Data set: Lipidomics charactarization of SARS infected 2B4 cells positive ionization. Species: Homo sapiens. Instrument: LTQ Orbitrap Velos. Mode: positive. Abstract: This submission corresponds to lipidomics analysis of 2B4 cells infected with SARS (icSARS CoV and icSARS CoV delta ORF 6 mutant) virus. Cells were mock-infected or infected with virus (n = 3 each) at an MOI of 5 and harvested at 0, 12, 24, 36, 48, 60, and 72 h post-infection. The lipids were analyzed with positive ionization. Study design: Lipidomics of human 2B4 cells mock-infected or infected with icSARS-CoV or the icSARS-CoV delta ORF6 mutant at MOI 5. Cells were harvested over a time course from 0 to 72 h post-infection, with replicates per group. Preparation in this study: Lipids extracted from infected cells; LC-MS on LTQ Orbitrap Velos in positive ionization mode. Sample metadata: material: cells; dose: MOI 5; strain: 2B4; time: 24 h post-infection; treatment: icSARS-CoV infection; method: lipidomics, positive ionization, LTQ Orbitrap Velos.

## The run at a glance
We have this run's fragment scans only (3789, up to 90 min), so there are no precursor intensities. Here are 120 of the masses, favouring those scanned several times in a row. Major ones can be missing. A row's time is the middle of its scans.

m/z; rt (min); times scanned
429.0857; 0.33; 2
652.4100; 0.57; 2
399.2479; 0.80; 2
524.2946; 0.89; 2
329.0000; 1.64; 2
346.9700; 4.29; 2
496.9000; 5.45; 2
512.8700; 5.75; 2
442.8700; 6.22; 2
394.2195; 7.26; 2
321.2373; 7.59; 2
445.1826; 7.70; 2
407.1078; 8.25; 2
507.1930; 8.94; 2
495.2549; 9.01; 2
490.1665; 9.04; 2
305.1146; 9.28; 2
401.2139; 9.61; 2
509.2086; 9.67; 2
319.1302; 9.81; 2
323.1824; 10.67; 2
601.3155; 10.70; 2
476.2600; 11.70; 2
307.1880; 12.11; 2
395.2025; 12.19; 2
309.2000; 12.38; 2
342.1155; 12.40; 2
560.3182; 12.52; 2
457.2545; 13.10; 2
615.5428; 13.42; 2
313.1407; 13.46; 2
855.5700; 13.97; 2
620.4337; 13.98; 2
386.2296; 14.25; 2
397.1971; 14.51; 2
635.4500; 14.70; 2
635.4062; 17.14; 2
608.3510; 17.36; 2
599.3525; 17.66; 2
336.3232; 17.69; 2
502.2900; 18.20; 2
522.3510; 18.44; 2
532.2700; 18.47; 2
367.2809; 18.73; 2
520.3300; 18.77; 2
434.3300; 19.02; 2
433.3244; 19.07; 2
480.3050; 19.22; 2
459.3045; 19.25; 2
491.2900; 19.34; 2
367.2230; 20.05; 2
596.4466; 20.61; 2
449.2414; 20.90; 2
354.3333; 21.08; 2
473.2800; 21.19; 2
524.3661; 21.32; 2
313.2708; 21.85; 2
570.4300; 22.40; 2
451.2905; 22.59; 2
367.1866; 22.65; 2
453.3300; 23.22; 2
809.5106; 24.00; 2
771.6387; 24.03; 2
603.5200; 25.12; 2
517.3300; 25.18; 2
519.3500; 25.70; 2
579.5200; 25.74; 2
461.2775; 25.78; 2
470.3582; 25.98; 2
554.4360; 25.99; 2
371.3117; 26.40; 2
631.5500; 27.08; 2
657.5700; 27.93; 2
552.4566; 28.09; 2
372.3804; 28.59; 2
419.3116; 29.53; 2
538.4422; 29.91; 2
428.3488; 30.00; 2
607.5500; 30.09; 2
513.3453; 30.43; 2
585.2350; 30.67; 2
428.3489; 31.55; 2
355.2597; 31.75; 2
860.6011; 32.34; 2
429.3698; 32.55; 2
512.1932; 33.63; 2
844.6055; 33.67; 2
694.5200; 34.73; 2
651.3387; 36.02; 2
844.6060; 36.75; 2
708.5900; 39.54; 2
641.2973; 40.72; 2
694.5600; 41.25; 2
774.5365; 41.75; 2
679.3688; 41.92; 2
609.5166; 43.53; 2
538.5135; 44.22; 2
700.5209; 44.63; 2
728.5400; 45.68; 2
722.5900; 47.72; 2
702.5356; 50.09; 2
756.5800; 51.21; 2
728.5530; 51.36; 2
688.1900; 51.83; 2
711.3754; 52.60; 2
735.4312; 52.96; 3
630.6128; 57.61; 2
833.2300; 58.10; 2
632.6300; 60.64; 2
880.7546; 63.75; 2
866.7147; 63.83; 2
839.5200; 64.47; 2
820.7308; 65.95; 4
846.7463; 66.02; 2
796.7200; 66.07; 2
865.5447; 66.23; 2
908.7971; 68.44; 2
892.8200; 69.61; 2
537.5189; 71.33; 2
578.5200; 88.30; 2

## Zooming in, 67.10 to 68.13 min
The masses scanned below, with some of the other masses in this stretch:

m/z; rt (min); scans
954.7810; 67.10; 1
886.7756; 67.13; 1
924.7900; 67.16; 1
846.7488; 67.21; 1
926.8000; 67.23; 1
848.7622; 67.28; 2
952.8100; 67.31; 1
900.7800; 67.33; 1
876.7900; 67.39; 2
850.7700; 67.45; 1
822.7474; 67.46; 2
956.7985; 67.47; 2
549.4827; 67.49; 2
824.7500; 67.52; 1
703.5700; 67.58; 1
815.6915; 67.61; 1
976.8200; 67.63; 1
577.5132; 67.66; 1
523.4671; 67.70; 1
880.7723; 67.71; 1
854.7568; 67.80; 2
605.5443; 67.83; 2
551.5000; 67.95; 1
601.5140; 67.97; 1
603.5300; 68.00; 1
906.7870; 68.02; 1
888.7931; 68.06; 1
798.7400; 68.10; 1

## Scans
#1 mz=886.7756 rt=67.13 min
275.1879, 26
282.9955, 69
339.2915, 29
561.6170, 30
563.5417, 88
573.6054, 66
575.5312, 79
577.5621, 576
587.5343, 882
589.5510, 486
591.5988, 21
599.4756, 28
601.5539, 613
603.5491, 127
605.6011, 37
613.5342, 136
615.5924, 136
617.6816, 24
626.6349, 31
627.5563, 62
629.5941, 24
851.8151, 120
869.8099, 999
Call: Ion formula probably C56H104NO6+.

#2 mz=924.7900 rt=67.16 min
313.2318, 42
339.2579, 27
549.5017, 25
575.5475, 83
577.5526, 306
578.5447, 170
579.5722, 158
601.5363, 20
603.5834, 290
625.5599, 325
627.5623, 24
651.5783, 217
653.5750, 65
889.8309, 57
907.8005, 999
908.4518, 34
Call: Ion formula probably C59H106NO6+.

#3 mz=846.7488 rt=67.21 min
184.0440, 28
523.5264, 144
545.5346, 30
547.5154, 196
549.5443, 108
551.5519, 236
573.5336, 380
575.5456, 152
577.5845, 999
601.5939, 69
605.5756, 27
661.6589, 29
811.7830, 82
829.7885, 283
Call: Ion C53H100NO6+, likely [M+NH4]+ of C53H96O6; structure open. Likely class: Glycerolipids. This scan alone may not settle the call.
Peak assignments: 551.5519 C40H71+; 577.5845 C39H77O2+

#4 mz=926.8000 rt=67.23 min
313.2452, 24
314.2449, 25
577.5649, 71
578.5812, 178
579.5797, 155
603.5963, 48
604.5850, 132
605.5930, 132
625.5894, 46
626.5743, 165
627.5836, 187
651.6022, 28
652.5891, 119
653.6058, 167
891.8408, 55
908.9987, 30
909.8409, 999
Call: Ion formula probably C59H106NO6+. What was isolated is the M+2 isotope of that ion.

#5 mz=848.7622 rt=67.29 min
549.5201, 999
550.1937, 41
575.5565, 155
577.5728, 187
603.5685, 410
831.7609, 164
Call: Ion C53H102NO6+, likely [M+NH4]+ of C53H98O6; structure open. Likely class: Glycerolipids. This scan alone may not settle the call.
Peak assignments: 549.5201 C36H69O3+; 603.5685 C40H75O3+; 831.7609 C53H101NO5+•

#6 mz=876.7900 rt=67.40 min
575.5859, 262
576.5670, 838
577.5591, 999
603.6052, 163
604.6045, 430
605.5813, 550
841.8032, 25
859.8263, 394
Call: The ion is C55H106NO6+. This scan alone may not settle the call.

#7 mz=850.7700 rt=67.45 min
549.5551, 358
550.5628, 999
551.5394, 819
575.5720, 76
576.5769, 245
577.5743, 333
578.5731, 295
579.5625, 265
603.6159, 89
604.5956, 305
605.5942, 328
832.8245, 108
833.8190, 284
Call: Ion formula probably C53H102NO6+. What was isolated is the M+2 isotope of that ion.

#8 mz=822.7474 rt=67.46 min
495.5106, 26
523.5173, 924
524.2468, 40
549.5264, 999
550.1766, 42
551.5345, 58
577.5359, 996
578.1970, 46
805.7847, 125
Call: The ion is C51H100NO6+. This scan alone may not settle the call.

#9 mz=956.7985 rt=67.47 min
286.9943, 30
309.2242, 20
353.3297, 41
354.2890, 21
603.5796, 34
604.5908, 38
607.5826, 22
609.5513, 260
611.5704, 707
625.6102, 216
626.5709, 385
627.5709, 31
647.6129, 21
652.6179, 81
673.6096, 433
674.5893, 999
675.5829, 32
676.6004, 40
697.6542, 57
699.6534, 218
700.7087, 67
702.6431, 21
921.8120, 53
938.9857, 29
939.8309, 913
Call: Ion formula probably C63H106NO5+. This scan alone may not settle the call.

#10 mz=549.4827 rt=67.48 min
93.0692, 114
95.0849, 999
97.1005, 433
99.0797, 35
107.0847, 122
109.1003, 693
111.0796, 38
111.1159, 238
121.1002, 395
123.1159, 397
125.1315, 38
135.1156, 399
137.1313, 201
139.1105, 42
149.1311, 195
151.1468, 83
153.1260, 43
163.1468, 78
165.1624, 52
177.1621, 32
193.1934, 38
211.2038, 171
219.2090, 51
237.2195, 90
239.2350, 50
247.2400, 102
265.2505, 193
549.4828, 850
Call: The ion is C35H65O4+. Likely class: Glycerolipids.
Peak assignments: 93.0692 C7H9+; 95.0849 C7H11+; 97.1005 C7H13+; 107.0847 C8H11+; 109.1003 C8H13+; 111.1159 C8H15+; 121.1002 C9H13+; 123.1159 C9H15+; 135.1156 C10H15+; 137.1313 C10H17+; 139.1105 C9H15O+; 149.1311 C11H17+; 151.1468 C11H19+; 153.1260 C10H17O+; 163.1468 C12H19+; 165.1624 C12H21+; 211.2038 C14H27O+; 219.2090 C16H27+; 237.2195 C16H29O+; 239.2350 C16H31O+; 247.2400 C18H31+; 265.2505 C18H33O+; 549.4828 C35H65O4+ precursor

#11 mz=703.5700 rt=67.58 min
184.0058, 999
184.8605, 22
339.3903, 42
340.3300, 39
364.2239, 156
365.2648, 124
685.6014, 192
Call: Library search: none. Candidate ion formulas, none certain: C39H80N2O6P+, score 0.16.

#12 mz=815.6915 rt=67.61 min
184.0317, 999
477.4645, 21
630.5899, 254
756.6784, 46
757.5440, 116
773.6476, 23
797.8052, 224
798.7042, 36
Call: Ion formula probably C47H96N2O6P+.

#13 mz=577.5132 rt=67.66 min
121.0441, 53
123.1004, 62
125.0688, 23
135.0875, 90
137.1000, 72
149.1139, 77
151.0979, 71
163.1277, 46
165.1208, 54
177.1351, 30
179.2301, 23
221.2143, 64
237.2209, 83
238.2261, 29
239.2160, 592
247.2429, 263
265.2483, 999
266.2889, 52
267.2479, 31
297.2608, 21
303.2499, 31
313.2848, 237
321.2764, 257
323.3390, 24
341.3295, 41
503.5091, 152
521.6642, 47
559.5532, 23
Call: Ion formula probably C37H69O4+.

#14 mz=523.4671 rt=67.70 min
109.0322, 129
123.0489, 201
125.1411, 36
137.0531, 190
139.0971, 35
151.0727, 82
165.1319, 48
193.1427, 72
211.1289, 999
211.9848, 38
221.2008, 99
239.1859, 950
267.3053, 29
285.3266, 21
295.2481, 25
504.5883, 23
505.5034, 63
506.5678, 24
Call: The ion is C33H63O4+. This scan alone may not settle the call.

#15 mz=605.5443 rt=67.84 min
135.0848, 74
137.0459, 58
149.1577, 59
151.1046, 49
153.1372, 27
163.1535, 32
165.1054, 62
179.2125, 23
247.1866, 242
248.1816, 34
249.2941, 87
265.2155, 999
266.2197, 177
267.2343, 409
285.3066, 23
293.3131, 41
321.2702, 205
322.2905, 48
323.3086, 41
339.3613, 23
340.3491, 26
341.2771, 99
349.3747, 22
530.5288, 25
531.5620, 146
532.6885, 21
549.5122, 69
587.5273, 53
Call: The ion is C39H73O4+. This scan alone may not settle the call.

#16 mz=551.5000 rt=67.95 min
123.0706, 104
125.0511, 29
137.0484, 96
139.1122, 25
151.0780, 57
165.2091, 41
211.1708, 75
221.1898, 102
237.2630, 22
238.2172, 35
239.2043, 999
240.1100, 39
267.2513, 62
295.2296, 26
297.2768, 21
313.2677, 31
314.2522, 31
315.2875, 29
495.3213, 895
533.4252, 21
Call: Ion formula probably C35H67O4+. This scan alone may not settle the call.

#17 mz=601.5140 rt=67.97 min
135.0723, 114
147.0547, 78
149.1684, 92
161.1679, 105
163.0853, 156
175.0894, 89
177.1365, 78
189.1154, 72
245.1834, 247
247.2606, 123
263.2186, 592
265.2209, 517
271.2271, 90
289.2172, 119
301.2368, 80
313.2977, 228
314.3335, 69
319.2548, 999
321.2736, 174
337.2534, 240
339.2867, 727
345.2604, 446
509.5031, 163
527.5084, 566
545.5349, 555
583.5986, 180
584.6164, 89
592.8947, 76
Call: Ion formula probably C39H69O4+.

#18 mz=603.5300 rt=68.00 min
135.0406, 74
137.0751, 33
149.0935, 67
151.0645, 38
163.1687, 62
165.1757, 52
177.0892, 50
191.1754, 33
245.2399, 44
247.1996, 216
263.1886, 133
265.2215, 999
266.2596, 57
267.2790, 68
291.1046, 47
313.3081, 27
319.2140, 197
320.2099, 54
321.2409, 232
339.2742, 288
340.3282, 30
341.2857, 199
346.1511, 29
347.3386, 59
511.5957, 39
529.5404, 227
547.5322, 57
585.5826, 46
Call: Ion formula probably C39H71O4+.

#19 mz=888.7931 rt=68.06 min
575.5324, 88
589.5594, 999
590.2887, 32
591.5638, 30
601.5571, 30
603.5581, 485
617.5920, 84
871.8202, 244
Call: Ion formula probably C56H106NO6+. This scan alone may not settle the call.

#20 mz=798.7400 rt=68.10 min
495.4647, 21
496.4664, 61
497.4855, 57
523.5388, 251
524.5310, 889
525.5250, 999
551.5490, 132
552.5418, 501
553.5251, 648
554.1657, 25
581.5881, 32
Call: Ion formula probably C49H98NO6+. What was isolated is the M+2 isotope of that ion.

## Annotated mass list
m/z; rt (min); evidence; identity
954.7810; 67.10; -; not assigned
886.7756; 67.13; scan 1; tentatively C56H104NO6+
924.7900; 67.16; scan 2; tentatively C59H106NO6+
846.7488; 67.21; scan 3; probably C53H96O6 [M+NH4]+
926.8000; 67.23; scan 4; perhaps an isotope peak of C59H106NO6+
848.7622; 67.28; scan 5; probably C53H98O6 [M+NH4]+
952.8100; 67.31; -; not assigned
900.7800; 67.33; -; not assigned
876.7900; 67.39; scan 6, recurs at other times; probably C55H106NO6+ (perhaps background, or a peak's tail)
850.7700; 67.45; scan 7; perhaps an isotope peak of C53H102NO6+
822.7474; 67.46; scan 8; probably C51H100NO6+
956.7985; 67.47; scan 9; tentatively C63H106NO5+
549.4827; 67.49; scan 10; C35H65O4+
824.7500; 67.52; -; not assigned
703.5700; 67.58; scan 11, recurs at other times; not assigned (perhaps background, or a peak's tail)
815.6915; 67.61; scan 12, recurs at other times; tentatively C47H96N2O6P+ (perhaps background, or a peak's tail)
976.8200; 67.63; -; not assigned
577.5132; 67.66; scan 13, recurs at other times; tentatively C37H69O4+ (perhaps background, or a peak's tail)
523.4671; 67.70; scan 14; probably C33H63O4+
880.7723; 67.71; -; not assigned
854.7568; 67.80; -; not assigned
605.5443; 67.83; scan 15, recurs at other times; probably C39H73O4+ (perhaps background, or a peak's tail)
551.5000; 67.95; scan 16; tentatively C35H67O4+
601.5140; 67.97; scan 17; tentatively C39H69O4+
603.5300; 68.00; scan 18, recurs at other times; tentatively C39H71O4+ (perhaps background, or a peak's tail)
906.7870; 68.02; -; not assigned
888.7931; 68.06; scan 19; tentatively C56H106NO6+
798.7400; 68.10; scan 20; perhaps an isotope peak of C49H98NO6+